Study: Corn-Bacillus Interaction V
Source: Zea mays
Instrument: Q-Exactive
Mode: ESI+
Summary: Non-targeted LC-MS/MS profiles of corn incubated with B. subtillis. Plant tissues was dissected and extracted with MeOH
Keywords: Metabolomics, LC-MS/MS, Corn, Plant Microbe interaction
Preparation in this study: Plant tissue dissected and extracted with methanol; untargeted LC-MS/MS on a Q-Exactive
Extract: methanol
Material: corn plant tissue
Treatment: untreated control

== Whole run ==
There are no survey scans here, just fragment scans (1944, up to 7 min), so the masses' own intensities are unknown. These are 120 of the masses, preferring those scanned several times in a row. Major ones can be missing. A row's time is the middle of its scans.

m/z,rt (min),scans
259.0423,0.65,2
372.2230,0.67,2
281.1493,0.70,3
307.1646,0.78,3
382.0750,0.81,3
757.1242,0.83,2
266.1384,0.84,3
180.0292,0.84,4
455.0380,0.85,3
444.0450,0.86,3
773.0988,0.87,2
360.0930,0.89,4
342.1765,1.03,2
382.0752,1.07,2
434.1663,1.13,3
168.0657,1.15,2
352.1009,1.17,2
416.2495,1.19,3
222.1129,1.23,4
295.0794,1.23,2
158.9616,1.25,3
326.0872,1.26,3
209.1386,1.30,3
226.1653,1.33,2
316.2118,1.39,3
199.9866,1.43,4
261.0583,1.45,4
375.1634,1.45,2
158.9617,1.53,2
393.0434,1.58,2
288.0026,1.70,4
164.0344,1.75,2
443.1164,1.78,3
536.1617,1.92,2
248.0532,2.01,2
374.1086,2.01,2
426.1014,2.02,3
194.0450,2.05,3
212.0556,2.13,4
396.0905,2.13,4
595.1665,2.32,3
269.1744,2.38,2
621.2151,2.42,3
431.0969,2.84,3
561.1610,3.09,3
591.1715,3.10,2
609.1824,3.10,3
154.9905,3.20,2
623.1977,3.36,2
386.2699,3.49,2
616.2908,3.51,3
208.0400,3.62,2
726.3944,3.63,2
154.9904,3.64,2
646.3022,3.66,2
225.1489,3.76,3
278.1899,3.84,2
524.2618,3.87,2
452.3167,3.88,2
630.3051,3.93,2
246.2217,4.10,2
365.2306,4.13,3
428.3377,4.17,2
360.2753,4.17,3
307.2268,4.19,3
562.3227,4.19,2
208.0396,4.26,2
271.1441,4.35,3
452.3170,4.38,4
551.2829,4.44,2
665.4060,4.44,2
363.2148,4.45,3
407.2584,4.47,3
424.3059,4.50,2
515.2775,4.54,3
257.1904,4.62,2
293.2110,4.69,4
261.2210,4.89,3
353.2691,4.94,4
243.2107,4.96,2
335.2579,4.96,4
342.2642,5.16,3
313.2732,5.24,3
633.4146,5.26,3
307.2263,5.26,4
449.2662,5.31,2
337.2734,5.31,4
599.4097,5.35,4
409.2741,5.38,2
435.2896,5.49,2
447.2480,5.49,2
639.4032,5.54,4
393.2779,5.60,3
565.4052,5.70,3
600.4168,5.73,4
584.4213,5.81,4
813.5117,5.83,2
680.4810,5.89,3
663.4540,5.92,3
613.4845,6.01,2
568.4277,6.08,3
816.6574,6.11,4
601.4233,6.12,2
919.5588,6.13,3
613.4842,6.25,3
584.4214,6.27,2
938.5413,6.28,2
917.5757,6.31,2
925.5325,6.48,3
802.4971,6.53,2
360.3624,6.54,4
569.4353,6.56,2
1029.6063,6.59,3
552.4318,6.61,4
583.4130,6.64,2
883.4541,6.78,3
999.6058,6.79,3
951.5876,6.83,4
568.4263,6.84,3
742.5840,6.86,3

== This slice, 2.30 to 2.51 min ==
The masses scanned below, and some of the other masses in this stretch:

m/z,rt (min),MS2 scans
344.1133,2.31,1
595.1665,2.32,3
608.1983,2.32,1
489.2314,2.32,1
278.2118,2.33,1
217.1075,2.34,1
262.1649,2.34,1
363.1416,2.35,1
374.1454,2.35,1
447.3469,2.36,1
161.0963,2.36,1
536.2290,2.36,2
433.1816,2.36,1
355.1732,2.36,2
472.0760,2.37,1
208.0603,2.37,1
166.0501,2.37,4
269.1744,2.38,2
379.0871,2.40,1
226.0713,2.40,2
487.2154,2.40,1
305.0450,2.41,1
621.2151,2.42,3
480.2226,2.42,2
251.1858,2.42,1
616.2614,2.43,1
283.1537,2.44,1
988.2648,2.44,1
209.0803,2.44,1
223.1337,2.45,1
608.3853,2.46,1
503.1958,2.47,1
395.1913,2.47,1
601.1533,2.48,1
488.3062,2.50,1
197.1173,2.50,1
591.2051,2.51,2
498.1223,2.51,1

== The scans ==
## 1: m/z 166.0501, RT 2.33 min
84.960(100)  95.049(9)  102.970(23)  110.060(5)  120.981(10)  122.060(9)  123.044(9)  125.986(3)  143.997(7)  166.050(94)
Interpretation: Ion formula C8H8NO3+; adduct and structure open. May be an in-source fragment. Some main peaks are unassigned, so the spectrum may be mixed.

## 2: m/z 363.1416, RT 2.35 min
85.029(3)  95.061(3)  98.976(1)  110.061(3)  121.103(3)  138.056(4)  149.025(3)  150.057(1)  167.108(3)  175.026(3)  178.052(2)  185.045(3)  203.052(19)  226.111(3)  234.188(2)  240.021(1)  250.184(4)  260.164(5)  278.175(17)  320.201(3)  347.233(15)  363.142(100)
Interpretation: Ion formula C17H24NaO7+; adduct and structure open. This scan alone may not settle the call.

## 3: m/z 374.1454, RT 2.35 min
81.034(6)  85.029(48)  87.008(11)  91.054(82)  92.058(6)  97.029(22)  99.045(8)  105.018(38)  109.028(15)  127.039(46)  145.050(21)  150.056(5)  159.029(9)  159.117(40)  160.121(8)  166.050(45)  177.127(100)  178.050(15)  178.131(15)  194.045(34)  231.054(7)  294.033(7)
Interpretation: Best ion formula, uncertain: C16H24NO9+.
Peak assignments:
  81.034 C5H5O+
  85.029 C4H5O2+
  87.008 C3H3O3+
  91.054 C7H7+
  97.029 C5H5O2+
  99.045 C5H7O2+
  105.018 C3H5O4+
  109.028 C6H5O2+
  127.039 C6H7O3+
  145.050 C6H9O4+
  159.029 C6H7O5+
  159.117 C12H15+
  166.050 C8H8NO3+
  177.127 C12H17O+
  178.050 C9H8NO3+
  194.045 C9H8NO4+

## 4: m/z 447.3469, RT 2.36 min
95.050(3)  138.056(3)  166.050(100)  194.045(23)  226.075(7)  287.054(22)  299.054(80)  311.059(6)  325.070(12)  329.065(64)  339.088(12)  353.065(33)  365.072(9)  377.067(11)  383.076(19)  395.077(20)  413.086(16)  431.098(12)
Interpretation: Best ion formula, uncertain: C28H47O4+. This scan alone may not settle the call. Some main peaks are unassigned, so the spectrum may be mixed.

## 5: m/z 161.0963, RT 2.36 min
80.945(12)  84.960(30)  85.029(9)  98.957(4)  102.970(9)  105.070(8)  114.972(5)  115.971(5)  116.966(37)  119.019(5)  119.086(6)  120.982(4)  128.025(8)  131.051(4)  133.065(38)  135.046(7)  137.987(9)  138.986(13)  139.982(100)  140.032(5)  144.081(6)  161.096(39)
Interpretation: Best ion formula, uncertain: C11H13O+. This scan alone may not settle the call. Some main peaks are unassigned, so the spectrum may be mixed.

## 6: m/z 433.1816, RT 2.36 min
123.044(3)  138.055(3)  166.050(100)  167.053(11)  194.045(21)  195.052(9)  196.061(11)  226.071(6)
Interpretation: C18H29N2O10+; most likely C18H25NO10 as [M+NH4]+. No structure assigned.
Peak assignments:
  166.050 C8H8NO3+
  194.045 C9H8NO4+
  196.061 C9H10NO4+
  226.071 C10H12NO5+

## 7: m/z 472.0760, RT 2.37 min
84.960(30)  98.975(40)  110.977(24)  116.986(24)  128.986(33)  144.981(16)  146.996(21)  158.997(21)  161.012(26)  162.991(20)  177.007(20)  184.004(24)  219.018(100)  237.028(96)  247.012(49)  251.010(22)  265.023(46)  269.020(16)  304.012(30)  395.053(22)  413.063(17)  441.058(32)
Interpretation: Likely metal adduct ion.

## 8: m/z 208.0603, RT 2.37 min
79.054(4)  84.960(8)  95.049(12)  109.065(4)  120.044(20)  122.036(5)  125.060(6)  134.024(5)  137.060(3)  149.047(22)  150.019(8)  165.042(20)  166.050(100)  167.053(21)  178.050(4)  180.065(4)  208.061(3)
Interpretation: Best ion formula, uncertain: C10H10NO4+.
Peak assignments:
  95.049 C6H7O+
  109.065 C7H9O+ loss of C3HNO3
  120.044 C7H6NO+ loss of C3H4O3
  125.060 C7H9O2+ loss of C3HNO2
  134.024 C7H4NO2+ loss of C3H6O2
  149.047 C8H7NO2+•
  150.019 C7H4NO3+ loss of C3H6O
  165.042 C8H7NO3+•
  166.050 C8H8NO3+ loss of C2H2O
  208.061 C10H10NO4+ precursor

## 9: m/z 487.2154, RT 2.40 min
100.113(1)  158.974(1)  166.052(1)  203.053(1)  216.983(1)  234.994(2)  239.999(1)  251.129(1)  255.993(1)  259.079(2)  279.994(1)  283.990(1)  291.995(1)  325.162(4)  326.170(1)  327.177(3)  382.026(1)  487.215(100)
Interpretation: C21H36NaO11+; most likely C21H36O11 as [M+Na]+. No structure assigned.
Peak assignments:
  203.053 C6H12NaO6+
  251.129 C14H19O4+
  259.079 C9H16NaO7+
  325.162 C15H26NaO6+
  327.177 C15H28NaO6+
  487.215 C21H36NaO11+ precursor

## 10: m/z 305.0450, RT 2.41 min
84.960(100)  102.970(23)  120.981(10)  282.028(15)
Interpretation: Likely inorganic or metal-containing ion.

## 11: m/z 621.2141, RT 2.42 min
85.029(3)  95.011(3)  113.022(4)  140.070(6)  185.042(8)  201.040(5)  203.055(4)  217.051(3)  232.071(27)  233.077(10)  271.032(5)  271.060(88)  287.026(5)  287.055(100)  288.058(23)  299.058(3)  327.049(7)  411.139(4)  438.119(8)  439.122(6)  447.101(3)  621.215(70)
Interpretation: Tentatively COc1cc(C(O)C(COC2OC(CO)C(O)C(O)C2O)Oc2c(OC)cc(C=CCO)cc2OC)cc(OC)c1O or a related isomer (C28H38O14, [M+Na]+).
Peak assignments:
  185.042 C6H10NaO5+
  201.040 C8H9O6+
  232.071 C11H13NaO4+•
  271.060 C15H11O5+
  287.026 C7H11O12+
  287.055 C15H11O6+
  621.215 C28H38NaO14+ precursor
Ranked candidates for C28H38O14 [M+Na]+:
  COc1cc(C(O)C(COC2OC(CO)C(O)C(O)C2O)Oc2c(OC)cc(C=CCO)cc2OC)cc(OC)c1O: 17%
  COc1cc(C(OC2OC(CO)C(O)C(O)C2O)C(CO)Oc2c(OC)cc(C=CCO)cc2OC)cc(OC)c1O: 5%
  COc1cc(C(O)C(COC2C(O)OC(CO)C(O)C2O)Oc2c(OC)cc(C=CCO)cc2OC)cc(OC)c1O: 4%
  not listed: 74%

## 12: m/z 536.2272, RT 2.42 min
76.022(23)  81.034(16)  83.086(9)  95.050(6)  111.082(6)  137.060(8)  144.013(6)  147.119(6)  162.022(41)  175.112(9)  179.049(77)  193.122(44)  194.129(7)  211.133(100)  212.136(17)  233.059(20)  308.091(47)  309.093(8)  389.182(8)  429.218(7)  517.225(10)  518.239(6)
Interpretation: C22H38N3O10S+; most likely C22H37N3O10S as [M+H]+. No structure assigned.
Peak assignments:
  76.022 C2H6NS+
  81.034 C5H5O+
  83.086 C6H11+
  95.050 C6H7O+
  137.060 C8H9O2+
  162.022 C5H8NO3S+
  175.112 C12H15O+
  193.122 C12H17O2+
  194.129 C10H16N3O+
  211.133 C12H19O3+
  308.091 C10H18N3O6S+
  389.182 C18H29O9+

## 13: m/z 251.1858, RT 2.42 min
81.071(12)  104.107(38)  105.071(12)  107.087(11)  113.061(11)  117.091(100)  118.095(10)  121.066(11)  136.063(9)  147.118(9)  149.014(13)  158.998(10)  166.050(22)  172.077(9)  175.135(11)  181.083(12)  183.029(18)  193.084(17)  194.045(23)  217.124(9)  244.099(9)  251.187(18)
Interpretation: Best ion formula, uncertain: C12H27O5+. This scan alone may not settle the call.

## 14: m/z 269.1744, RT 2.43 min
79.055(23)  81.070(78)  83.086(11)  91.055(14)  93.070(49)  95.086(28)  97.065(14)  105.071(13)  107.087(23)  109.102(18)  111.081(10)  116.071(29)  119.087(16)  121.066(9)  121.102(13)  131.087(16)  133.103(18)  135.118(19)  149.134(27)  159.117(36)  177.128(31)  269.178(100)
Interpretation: By mass alone: 111.081 C7H11O+, 105.071 C8H9+, 97.065 C6H9O+, 95.086 C7H11+, 93.070 C7H9+, 91.055 C7H7+, 83.086 C6H11+, 81.070 C6H9+, 79.055 C6H7+. Possible markers: 91.055 (benzyl or tropylium).

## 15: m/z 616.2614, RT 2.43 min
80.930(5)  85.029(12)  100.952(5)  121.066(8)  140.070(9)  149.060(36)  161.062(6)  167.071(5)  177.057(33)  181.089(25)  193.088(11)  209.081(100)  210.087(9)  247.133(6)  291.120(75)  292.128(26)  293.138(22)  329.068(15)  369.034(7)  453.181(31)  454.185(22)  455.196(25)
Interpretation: Comes out with scan 11, and together they fit one molecule, C28H38O14, as [M+Na]+ there and [M+NH4]+ here. That would make the ion C28H42NO14+.
Peak assignments:
  85.029 C4H5O2+
  149.060 C9H9O2+
  167.071 C9H11O3+
  177.057 C13H7N+•
  181.089 C13H11N+•
  193.088 C14H11N+•
  209.081 C11H13O4+
  247.133 C15H19O3+
  293.138 C16H21O5+
  329.068 C20H11NO4+•
  454.185 C25H28NO7+
  455.196 C25H29NO7+•

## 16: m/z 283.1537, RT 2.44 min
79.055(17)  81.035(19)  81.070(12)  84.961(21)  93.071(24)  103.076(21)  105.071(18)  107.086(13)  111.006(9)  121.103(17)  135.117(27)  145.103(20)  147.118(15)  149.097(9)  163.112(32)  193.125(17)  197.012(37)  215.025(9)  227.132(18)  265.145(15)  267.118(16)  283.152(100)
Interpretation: By mass alone: 135.117 C10H15+, 107.086 C8H11+, 93.071 C7H9+, 81.070 C6H9+, 79.055 C6H7+.

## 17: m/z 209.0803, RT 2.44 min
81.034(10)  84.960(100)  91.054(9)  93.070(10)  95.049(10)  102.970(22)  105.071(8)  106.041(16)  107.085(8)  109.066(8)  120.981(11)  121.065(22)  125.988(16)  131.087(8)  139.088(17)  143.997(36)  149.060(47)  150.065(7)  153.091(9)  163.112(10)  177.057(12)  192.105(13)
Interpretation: Ion formula C11H13O4+; adduct and structure open. Some main peaks are unassigned, so the spectrum may be mixed.

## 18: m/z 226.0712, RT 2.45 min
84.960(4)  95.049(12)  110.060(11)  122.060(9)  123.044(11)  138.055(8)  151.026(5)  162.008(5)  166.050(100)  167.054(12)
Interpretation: Tentatively HDMBOA, COc1ccc2c(c1)OC(O)C(=O)N2OC (C10H11NO5, [M+H]+).
Peak assignments:
  95.049 C6H7O+
  110.060 C6H8NO+
  122.060 C7H8NO+
  123.044 C7H7O2+
  138.055 C7H8NO2+ loss of C3H4O3
  166.050 C8H8NO3+ loss of C2H4O2
Ranked candidates for C10H11NO5 [M+H]+:
  HDMBOA, COc1ccc2c(c1)OC(O)C(=O)N2OC: 65%
  4-hydroxy-2,7-dimethoxy-1,4-benzoxazin-3-one, COc1ccc2c(c1)OC(OC)C(=O)N2O: 4%
  COC(=O)C(=O)Nc1cc(OC)ccc1O (in silico): 3%
  not listed: 28%

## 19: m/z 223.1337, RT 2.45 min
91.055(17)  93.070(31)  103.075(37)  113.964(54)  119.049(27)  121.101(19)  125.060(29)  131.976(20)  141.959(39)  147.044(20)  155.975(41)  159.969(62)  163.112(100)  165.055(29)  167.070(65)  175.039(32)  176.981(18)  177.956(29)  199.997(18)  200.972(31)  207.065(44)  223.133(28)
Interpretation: C13H19O3+; most likely C13H18O3 as [M+H]+. No structure assigned. Some main peaks are unassigned, so the spectrum may be mixed.

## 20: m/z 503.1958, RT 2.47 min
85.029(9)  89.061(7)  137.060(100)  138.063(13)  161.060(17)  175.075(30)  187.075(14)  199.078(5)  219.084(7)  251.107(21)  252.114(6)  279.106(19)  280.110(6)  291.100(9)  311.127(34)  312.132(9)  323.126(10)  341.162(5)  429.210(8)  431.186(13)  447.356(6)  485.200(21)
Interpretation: By mass alone: 89.061 C4H9O2+, 85.029 C4H5O2+.

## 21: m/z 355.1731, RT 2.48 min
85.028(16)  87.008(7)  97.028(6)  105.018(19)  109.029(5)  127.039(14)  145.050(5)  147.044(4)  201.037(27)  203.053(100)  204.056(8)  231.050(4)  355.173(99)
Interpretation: C16H28NaO7+; most likely C16H28O7 as [M+Na]+. No structure assigned.
Peak assignments:
  85.028 C4H5O2+
  87.008 C3H3O3+
  97.028 C5H5O2+
  105.018 C3H5O4+
  109.029 C6H5O2+
  127.039 C6H7O3+
  145.050 C6H9O4+
  147.044 C9H7O2+
  201.037 C6H10NaO6+
  203.053 C6H12NaO6+
  355.173 C16H28NaO7+ precursor

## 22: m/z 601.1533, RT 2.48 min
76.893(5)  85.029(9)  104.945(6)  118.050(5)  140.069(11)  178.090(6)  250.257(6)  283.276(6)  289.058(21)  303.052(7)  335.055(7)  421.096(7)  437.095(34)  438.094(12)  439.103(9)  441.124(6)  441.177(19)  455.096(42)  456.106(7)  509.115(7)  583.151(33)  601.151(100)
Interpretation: Tentatively Vitexin-2''-O-rhamnoside, CC1OC(OC2C(c3c(O)cc(O)c4c(=O)cc(-c5ccc(O)cc5)oc34)OC(CO)C(O)C2O)C(O)C(O)C1O or a related isomer (C27H30O14, [M+Na]+).
Peak assignments:
  85.029 C4H5O2+
  335.055 C19H11O6+
  437.095 C16H21O14+
  438.094 C21H19NaO9+•
  439.103 C23H19O9+
  455.096 C21H20NaO10+
  456.106 C23H20O10+•
  601.151 C27H30NaO14+ precursor
Ranked candidates for C27H30O14 [M+Na]+:
  Vitexin-2''-O-rhamnoside, CC1OC(OC2C(c3c(O)cc(O)c4c(=O)cc(-c5ccc(O)cc5)oc34)OC(CO)C(O)C2O)C(O)C(O)C1O: 39%
  CC1OC(Oc2ccc(-c3cc(=O)c4c(O)cc(OC5OC(CO)C(O)C(O)C5O)cc4o3)cc2)C(O)C(O)C1O: 3%
  not listed: 58%

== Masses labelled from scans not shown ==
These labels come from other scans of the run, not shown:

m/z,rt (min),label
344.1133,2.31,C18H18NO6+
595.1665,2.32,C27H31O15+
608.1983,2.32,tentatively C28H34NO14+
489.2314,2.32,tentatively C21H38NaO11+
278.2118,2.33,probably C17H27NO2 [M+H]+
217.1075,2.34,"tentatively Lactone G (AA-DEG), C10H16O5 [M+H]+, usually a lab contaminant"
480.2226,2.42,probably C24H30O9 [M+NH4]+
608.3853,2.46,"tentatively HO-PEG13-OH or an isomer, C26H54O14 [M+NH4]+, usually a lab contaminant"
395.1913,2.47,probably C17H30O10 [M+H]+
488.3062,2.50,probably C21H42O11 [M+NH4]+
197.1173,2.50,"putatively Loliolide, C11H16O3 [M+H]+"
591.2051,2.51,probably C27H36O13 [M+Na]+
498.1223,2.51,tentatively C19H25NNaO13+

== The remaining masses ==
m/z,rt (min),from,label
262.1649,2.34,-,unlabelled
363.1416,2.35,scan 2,probably C17H24NaO7+
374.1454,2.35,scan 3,tentatively C16H24NO9+
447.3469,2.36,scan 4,tentatively C28H47O4+ (the spectrum may be mixed)
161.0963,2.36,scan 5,tentatively C11H13O+ (the spectrum may be mixed)
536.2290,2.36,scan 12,probably C22H37N3O10S [M+H]+
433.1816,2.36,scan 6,probably C18H25NO10 [M+NH4]+
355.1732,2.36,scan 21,probably C16H28O7 [M+Na]+
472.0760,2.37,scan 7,probably a metal adduct ion
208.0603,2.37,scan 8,tentatively C10H10NO4+
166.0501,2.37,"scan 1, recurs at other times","probably C8H8NO3+ (the spectrum may be mixed) (perhaps background, or a peak's tail)"
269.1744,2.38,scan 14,unlabelled
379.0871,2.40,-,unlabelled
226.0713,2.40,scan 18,"tentatively HDMBOA, C10H11NO5 [M+H]+"
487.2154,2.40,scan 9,probably C21H36O11 [M+Na]+
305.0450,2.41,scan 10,probably an inorganic or metal-containing ion
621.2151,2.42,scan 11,"tentatively COc1cc(C(O)C(COC2OC(CO)C(O)C(O)C2O)Oc2c(OC)cc(C=CCO)cc2OC)cc(OC)c1O or an isomer, C28H38O14 [M+Na]+"
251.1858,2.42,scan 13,tentatively C12H27O5+
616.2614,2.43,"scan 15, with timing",probably [M+NH4]+ of the molecule that gives 621.2151 (C28H38O14)
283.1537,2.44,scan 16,unlabelled
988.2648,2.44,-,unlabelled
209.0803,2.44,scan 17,probably C11H13O4+ (the spectrum may be mixed)
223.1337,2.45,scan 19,probably C13H18O3 [M+H]+ (the spectrum may be mixed)
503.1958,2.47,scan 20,unlabelled
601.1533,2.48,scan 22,"tentatively Vitexin-2''-O-rhamnoside or an isomer, C27H30O14 [M+Na]+"

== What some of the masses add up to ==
- At 2.42 min, 2 masses probably come from one molecule, tentatively COc1cc(C(O)C(COC2OC(CO)C(O)C(O)C2O)Oc2c(OC)cc(C=CCO)cc2OC)cc(OC)c1O or an isomer (C28H38O14): 621.2151 [M+Na]+ and 616.2614 [M+NH4]+.